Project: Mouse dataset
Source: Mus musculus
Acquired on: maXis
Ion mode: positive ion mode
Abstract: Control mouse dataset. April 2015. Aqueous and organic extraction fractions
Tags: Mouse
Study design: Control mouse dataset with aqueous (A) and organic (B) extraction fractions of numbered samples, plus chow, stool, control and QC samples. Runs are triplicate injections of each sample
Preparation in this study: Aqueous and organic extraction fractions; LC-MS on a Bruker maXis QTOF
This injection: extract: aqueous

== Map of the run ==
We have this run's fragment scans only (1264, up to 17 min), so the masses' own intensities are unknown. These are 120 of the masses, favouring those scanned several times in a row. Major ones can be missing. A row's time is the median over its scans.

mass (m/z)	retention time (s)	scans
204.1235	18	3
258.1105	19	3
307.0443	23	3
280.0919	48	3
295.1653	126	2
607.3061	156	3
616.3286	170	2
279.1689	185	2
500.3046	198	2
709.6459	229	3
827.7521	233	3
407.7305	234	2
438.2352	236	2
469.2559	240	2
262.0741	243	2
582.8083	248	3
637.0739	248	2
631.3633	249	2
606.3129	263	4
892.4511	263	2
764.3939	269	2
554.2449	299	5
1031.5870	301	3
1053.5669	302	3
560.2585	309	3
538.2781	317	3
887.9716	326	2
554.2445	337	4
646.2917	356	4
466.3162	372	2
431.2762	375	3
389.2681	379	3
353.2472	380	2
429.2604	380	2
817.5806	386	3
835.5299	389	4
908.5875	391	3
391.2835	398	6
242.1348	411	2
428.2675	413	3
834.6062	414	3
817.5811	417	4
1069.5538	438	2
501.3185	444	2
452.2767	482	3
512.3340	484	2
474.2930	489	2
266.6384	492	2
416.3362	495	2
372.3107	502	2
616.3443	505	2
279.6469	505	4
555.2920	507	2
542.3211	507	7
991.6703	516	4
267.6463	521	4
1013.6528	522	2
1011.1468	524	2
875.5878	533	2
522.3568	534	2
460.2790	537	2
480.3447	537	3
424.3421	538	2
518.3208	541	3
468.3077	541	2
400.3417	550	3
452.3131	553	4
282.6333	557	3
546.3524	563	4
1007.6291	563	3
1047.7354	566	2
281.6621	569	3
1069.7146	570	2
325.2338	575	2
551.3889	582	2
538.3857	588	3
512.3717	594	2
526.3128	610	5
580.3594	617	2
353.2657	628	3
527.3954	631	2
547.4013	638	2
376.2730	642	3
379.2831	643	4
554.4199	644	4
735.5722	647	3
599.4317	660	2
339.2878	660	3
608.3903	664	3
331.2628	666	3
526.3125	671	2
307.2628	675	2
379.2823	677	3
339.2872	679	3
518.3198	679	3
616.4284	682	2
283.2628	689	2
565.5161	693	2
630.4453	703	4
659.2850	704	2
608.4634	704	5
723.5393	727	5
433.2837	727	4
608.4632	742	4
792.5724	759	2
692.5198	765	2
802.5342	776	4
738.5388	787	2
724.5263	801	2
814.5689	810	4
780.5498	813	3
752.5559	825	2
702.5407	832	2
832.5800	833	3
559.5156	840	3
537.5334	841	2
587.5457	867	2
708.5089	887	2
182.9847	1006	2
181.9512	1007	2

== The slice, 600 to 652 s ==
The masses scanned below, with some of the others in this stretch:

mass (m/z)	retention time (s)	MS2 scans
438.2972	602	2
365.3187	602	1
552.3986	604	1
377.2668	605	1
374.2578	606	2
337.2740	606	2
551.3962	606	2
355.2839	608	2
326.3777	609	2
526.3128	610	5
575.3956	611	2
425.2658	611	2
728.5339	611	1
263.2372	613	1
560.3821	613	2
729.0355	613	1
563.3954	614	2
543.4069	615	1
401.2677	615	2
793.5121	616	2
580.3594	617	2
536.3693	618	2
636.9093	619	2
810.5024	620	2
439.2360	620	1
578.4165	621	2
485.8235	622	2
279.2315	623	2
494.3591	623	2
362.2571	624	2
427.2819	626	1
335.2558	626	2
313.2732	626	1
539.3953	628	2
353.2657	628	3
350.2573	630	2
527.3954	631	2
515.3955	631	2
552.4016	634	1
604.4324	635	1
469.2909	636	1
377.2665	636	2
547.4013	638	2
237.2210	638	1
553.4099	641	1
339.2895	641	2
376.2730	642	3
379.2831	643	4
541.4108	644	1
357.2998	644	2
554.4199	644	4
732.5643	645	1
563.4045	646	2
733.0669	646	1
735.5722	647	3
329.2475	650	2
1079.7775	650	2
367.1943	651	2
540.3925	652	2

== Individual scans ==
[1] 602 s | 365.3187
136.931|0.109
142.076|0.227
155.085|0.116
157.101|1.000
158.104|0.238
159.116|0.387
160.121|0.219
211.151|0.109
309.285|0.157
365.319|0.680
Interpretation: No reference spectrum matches. Formula candidates: C27H41+, score 0.17; C22H41N2O2+, score 0.08. Small ions: 159.116 C12H15+, 157.101 C12H13+, 155.085 C12H11+.

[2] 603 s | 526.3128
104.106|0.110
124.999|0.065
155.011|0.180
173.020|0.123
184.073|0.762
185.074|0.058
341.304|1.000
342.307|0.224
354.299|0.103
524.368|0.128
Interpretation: Tentatively the lipid LPS 18:0 (C24H48NO9P, [M+H]+). Confidence 0.58.
Peak assignments: 354.299 C21H40NO3+; 341.304 C21H41O3+; 184.073 C5H15NO4P+; 173.020 C3H10O6P+; 124.999 C2H6O4P+; 104.106 C5H14NO+

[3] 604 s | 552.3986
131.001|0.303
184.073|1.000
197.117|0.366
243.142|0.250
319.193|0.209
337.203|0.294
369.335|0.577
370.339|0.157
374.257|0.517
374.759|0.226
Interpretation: Lipid: LPC 20:0 (C28H58NO7P, [M+H]+).
Peak assignments: 369.335 C23H45O3+; 197.117 C11H17O3+; 184.073 C5H15NO4P+

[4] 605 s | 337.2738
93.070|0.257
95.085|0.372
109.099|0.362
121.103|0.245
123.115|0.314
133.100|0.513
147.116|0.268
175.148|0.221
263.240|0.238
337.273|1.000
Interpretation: Ion formula C21H37O3+; adduct and structure open. Confidence 0.98.
Peak assignments: 337.273 C21H37O3+ precursor; 175.148 C13H19+; 147.116 C11H15+; 133.100 C10H13+; 123.115 C9H15+; 95.085 C7H11+; 93.070 C7H9+

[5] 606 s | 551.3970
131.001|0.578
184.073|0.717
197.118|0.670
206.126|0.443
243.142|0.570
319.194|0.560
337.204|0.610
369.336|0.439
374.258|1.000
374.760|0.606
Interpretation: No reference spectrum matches. Formula: undetermined.

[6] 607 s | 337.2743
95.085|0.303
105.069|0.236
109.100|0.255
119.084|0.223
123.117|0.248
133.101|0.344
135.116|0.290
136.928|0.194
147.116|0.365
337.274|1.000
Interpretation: Best ion formula, uncertain: C21H37O3+. Confidence 0.88.
Peak assignments: 337.274 C21H37O3+ precursor; 147.116 C11H15+; 135.116 C10H15+; 133.101 C10H13+; 123.117 C9H15+; 119.084 C9H11+; 109.100 C8H13+; 105.069 C8H9+; 95.085 C7H11+

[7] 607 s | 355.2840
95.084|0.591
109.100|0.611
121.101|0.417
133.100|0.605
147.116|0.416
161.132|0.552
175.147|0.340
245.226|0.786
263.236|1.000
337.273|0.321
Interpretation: Ion C21H39O4+, likely [M+H]+ of C21H38O4; structure open. Confidence 0.92.
Peak assignments: 337.273 C21H37O3+ loss of H2O; 263.236 C18H31O+ loss of C3H8O3; 245.226 C18H29+; 175.147 C13H19+; 161.132 C12H17+; 147.116 C11H15+; 133.100 C10H13+; 121.101 C9H13+; 109.100 C8H13+; 95.084 C7H11+

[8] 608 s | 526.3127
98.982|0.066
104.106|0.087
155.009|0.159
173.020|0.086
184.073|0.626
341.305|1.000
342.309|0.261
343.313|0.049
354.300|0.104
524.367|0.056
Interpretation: Tentatively the lipid LPS 18:0 (C24H48NO9P, [M+H]+). Confidence 0.57.
Peak assignments: 354.300 C21H40NO3+; 341.305 C21H41O3+; 173.020 C3H10O6P+; 155.009 C3H8O5P+; 104.106 C5H14NO+

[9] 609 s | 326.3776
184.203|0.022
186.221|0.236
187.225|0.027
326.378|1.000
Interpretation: [M]+ of C22H48N: Didecyl-dimethylammonium, CCCCCCCCCC[N+](C)(C)CCCCCCCCCC, or an isomer much like it. Confidence 0.96. Likely class: Organonitrogen compounds.
Peak assignments: 326.378 C22H48N+ precursor; 186.221 C12H28N+

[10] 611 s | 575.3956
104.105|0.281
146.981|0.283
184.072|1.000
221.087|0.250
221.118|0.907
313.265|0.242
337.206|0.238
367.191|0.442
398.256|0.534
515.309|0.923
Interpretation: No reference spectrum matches. Formula: undetermined.

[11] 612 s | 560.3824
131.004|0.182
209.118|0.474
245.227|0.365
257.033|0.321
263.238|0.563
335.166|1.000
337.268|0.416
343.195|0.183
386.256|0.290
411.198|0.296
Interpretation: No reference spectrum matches. Formula: undetermined.

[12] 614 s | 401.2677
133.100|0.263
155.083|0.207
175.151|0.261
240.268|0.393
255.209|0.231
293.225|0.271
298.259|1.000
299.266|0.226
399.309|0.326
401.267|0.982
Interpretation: Best ion formula, uncertain: C25H37O4+. Some main peaks are unassigned, so the spectrum may be mixed.

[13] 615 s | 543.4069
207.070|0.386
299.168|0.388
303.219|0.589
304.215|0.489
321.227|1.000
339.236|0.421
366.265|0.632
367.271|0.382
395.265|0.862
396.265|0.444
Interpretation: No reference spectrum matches. Formula: undetermined.

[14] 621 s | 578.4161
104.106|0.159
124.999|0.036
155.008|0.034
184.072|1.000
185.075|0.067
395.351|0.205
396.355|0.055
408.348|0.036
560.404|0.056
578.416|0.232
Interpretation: [M+H]+ of LPC 22:1, C30H60NO7P (rule-based lipid annotation).
Peak assignments: 578.416 C30H61NO7P+ precursor; 560.404 C30H59NO6P+ loss of H2O; 395.351 C25H47O3+; 184.072 C5H15NO4P+; 104.106 C5H14NO+

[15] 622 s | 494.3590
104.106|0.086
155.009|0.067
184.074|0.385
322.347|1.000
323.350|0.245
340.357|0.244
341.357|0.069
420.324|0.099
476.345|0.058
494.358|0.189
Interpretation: Ion C25H53NO6P+, likely [M+H]+ of C25H52NO6P; structure open. Confidence 0.96. Likely class: Glycerophospholipids.
Peak assignments: 494.358 C25H53NO6P+ precursor; 476.345 C25H51NO5P+ loss of H2O; 420.324 C22H47NO4P+ loss of C3H6O2; 340.357 C22H46NO+; 322.347 C22H44N+; 155.009 C3H8O5P+; 104.106 C5H14NO+

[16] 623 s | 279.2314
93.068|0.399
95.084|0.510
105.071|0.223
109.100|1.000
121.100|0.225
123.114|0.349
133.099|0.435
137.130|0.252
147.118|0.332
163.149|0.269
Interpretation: Ion formula C18H31O2+; adduct and structure open. Confidence 0.99.
Peak assignments: 163.149 C12H19+; 147.118 C11H15+; 133.099 C10H13+; 121.100 C9H13+; 109.100 C8H13+; 95.084 C7H11+; 93.068 C7H9+

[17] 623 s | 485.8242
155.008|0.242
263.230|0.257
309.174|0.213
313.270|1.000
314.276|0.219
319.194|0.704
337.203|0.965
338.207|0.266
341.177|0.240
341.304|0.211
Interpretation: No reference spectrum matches. Formula: undetermined.

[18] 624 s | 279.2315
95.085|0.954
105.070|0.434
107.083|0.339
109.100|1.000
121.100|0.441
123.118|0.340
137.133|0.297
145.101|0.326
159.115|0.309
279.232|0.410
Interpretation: Tentatively the lipid FA 18:3 (C18H30O2, [M+H]+). Confidence 0.52.
Peak assignments: 279.232 C18H31O2+ precursor; 145.101 C11H13+; 137.133 C10H17+; 121.100 C9H13+; 109.100 C8H13+; 105.070 C8H9+; 95.085 C7H11+

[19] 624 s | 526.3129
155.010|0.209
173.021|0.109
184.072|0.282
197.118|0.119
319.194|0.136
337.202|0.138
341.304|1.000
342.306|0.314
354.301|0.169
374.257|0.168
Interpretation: Tentatively the lipid LPS 18:0 (C24H48NO9P, [M+H]+). Confidence 0.55.
Peak assignments: 354.301 C21H40NO3+; 341.304 C21H41O3+; 197.118 C11H17O3+; 184.072 C5H15NO4P+; 155.010 C3H8O5P+

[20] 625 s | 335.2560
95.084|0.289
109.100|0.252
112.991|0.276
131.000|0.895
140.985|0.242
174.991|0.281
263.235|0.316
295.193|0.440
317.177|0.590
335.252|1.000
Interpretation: Ion formula C19H36NaO3+; adduct and structure open. Another ion of the same compound would help confirm this. Some main peaks are unassigned, so the spectrum may be mixed.

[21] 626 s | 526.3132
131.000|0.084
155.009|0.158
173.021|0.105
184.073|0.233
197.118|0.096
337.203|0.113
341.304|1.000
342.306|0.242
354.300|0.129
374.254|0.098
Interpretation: Tentatively the lipid LPS 18:0 (C24H48NO9P, [M+H]+). Confidence 0.55.
Peak assignments: 374.254 C19H36NO6+; 354.300 C21H40NO3+; 341.304 C21H41O3+; 197.118 C11H17O3+; 184.073 C5H15NO4P+; 155.009 C3H8O5P+

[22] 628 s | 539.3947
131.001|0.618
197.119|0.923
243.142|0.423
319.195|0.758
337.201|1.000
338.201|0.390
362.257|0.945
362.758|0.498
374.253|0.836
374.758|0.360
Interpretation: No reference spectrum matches. Formula: undetermined.

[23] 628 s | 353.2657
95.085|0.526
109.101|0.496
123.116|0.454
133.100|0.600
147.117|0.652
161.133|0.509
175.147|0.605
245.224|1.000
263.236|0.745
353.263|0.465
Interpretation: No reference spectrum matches. Formula candidates: C21H37O4+, score 0.28. Small ions: 161.133 C12H17+, 147.117 C11H15+, 123.116 C9H15+, 109.101 C8H13+, 95.085 C7H11+.

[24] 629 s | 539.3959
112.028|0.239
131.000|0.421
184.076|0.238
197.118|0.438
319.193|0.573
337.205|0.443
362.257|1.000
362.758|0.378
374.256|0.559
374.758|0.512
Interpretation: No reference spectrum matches. Formula: undetermined.

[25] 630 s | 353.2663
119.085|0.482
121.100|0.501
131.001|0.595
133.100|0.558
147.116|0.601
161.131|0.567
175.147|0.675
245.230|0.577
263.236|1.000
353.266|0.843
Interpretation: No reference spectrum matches. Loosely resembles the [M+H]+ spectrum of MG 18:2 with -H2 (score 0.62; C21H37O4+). Formula candidates: C21H37O4+, score 0.39. Small ions: 119.085 C9H11+.

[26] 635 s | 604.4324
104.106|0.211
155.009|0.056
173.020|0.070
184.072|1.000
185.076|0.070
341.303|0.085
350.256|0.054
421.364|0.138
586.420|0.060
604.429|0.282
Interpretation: Fragments are those of a lysophosphatidylcholine. Mass fits LPC 24:2, C32H62NO7P, as [M+H]+.
Peak assignments: 604.429 C32H63NO7P+ precursor; 586.420 C32H61NO6P+ loss of H2O; 421.364 C27H49O3+; 341.303 C21H41O3+; 184.072 C5H15NO4P+; 173.020 C3H10O6P+; 155.009 C3H8O5P+; 104.106 C5H14NO+

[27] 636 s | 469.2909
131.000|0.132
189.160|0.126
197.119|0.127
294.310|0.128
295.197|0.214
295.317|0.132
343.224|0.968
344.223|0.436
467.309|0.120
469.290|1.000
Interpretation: Best ion formula, uncertain: C22H46O8P+. This spectrum alone may not be enough to confirm it.

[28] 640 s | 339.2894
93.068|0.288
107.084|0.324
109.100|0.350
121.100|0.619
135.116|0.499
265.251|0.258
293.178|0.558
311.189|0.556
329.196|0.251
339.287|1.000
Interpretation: Best ion formula, uncertain: C21H39O3+. Some main peaks are unassigned, so the spectrum may be mixed.

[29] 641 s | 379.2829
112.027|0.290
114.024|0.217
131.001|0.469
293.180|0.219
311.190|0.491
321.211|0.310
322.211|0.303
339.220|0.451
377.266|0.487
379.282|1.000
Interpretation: Ion formula C21H40NaO4+; adduct and structure open. Another ion of the same compound would help confirm this. Some main peaks are unassigned, so the spectrum may be mixed.

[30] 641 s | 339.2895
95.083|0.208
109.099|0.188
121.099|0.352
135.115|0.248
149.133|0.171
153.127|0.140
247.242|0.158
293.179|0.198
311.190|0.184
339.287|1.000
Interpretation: Ion formula C21H39O3+; adduct and structure open.

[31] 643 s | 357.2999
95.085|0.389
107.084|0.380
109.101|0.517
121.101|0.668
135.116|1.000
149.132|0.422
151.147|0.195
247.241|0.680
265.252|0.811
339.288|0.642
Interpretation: Level 3: C21H40O4 | [M+H]+ | MG 18:1 or isomer. Class: monoacylglycerol.
Peak assignments: 339.288 C21H39O3+ loss of H2O; 265.252 C18H33O+ loss of C3H8O3; 247.241 C18H31+; 151.147 C11H19+; 149.132 C11H17+; 135.116 C10H15+; 121.101 C9H13+; 109.101 C8H13+; 107.084 C8H11+; 95.085 C7H11+

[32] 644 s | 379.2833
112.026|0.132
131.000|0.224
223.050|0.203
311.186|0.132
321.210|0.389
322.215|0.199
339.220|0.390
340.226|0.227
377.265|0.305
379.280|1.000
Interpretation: Elutes with scan 31, and the two masses fit one molecule, C21H40O4, as [M+H]+ there and [M+Na]+ here. The ion is then C21H40NaO4+.

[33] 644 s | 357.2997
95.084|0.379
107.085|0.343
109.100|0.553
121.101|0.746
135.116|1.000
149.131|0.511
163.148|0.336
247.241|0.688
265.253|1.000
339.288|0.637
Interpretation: [M+H]+ of C21H40O4. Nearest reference: MG 18:1; the fit is partial. Compound class: monoacylglycerol.
Peak assignments: 339.288 C21H39O3+ loss of H2O; 265.253 C18H33O+ loss of C3H8O3; 247.241 C18H31+; 163.148 C12H19+; 149.131 C11H17+; 135.116 C10H15+; 121.101 C9H13+; 109.100 C8H13+; 107.085 C8H11+; 95.084 C7H11+

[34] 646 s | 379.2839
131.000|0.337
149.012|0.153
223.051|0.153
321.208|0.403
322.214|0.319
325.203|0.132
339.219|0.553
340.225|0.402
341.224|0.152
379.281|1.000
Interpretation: Elutes with scan 31, and together they fit one molecule, C21H40O4, as [M+H]+ there and [M+Na]+ here. That would make the ion C21H40NaO4+.

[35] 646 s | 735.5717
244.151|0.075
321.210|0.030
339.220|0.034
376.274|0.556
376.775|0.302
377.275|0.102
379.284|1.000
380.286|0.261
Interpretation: Comes out with scan 31, and the two masses fit one molecule, C21H40O4, as [M+H]+ there and [2M+Na]+ here. The ion is then C42H80NaO8+.

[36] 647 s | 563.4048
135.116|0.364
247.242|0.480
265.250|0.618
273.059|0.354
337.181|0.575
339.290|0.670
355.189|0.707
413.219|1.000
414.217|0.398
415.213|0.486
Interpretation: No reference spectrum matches. Formula: undetermined.

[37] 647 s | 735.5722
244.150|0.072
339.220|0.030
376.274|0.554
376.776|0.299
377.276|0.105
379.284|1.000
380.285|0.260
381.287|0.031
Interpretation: Elutes with scan 31, and the two masses fit one molecule, C21H40O4, as [M+H]+ there and [2M+Na]+ here. The ion is then C42H80NaO8+.

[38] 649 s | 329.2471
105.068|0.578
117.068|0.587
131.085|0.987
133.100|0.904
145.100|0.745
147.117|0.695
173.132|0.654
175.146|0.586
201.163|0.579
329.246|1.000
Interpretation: Ion formula C22H33O2+; adduct and structure open. Confidence 1.00.
Peak assignments: 329.246 C22H33O2+ precursor; 201.163 C15H21+; 175.146 C13H19+; 173.132 C13H17+; 147.117 C11H15+; 145.100 C11H13+; 133.100 C10H13+; 131.085 C10H11+; 117.068 C9H9+; 105.068 C8H9+

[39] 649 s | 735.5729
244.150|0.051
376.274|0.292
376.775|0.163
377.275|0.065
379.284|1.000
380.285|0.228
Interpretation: Comes out with scan 31, and together they fit one molecule, C21H40O4, as [M+H]+ there and [2M+Na]+ here. That would make the ion C42H80NaO8+.

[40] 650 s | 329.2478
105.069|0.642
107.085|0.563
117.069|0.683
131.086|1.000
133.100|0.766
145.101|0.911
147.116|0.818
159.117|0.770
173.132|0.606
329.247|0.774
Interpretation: Tentative: FA 22:6 (C22H32O2, [M+H]+). (fatty acid).
Peak assignments: 329.247 C22H33O2+ precursor; 173.132 C13H17+; 159.117 C12H15+; 147.116 C11H15+; 145.101 C11H13+; 133.100 C10H13+; 131.086 C10H11+; 117.069 C9H9+; 107.085 C8H11+; 105.069 C8H9+

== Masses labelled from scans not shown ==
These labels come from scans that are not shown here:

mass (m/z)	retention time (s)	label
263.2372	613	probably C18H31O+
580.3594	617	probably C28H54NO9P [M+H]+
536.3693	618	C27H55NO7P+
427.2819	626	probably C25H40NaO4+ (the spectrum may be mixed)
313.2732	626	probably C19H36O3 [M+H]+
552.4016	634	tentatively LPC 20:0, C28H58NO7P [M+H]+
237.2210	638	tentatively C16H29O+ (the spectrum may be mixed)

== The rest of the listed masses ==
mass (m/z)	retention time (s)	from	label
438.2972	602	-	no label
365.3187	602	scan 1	no label
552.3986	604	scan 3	LPC 20:0, C28H58NO7P [M+H]+
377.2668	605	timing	probably [M+Na]+ of the molecule that gives 355.2839 (C21H38O4)
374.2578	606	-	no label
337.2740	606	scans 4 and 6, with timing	probably [M+H-H2O]+ of the molecule that gives 355.2839 (C21H38O4)
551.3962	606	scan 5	no label
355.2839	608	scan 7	probably C21H38O4 [M+H]+
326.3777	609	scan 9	Didecyl-dimethylammonium or an isomer, C22H48N [M]+, usually a lab contaminant
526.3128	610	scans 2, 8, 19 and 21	tentatively LPS 18:0, C24H48NO9P [M+H]+
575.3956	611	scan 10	no label
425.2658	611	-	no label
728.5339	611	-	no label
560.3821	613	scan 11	no label
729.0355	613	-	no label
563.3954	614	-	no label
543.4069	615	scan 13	no label
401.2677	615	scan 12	tentatively C25H37O4+ (the spectrum may be mixed)
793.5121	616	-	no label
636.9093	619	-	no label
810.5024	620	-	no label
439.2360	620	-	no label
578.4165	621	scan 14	LPC 22:1, C30H60NO7P [M+H]+
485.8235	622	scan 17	no label
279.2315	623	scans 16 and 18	tentatively FA 18:3, C18H30O2 [M+H]+
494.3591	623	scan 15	probably C25H52NO6P [M+H]+
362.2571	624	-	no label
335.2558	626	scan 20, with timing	probably [M+Na]+ of the molecule that gives 313.2732 (C19H36O3)
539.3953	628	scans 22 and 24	no label
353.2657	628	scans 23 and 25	no label
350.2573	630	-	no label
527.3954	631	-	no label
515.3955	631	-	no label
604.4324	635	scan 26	LPC 24:2, C32H62NO7P [M+H]+
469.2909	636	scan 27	tentatively C22H46O8P+
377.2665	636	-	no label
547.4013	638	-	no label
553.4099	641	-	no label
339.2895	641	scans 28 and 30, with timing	probably [M+H-H2O]+ of the molecule that gives 357.2998 (tentatively MG 18:1 or an isomer)
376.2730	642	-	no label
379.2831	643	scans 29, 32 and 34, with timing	probably [M+Na]+ of the molecule that gives 357.2998 (tentatively MG 18:1 or an isomer)
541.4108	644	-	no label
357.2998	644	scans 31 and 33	tentatively MG 18:1 or an isomer, C21H40O4 [M+H]+
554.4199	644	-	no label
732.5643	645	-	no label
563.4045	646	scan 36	no label
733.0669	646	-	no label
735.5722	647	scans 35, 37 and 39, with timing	probably [2M+Na]+ of the molecule that gives 357.2998 (tentatively MG 18:1 or an isomer)
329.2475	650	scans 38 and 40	tentatively FA 22:6 or an isomer, C22H32O2 [M+H]+
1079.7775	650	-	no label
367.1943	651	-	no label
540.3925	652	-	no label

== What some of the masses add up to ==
- At 608 s, 3 masses probably come from one molecule, C21H38O4: 355.2839 [M+H]+, 377.2668 [M+Na]+ and 337.2740 [M+H-H2O]+.
- At 626 s, 2 masses probably come from one molecule, C19H36O3: 313.2732 [M+H]+ and 335.2558 [M+Na]+.
- At 644 s, 4 masses probably come from one molecule, tentatively MG 18:1 or an isomer (C21H40O4): 357.2998 [M+H]+, 379.2831 [M+Na]+, 339.2895 [M+H-H2O]+ and 735.5722 [2M+Na]+.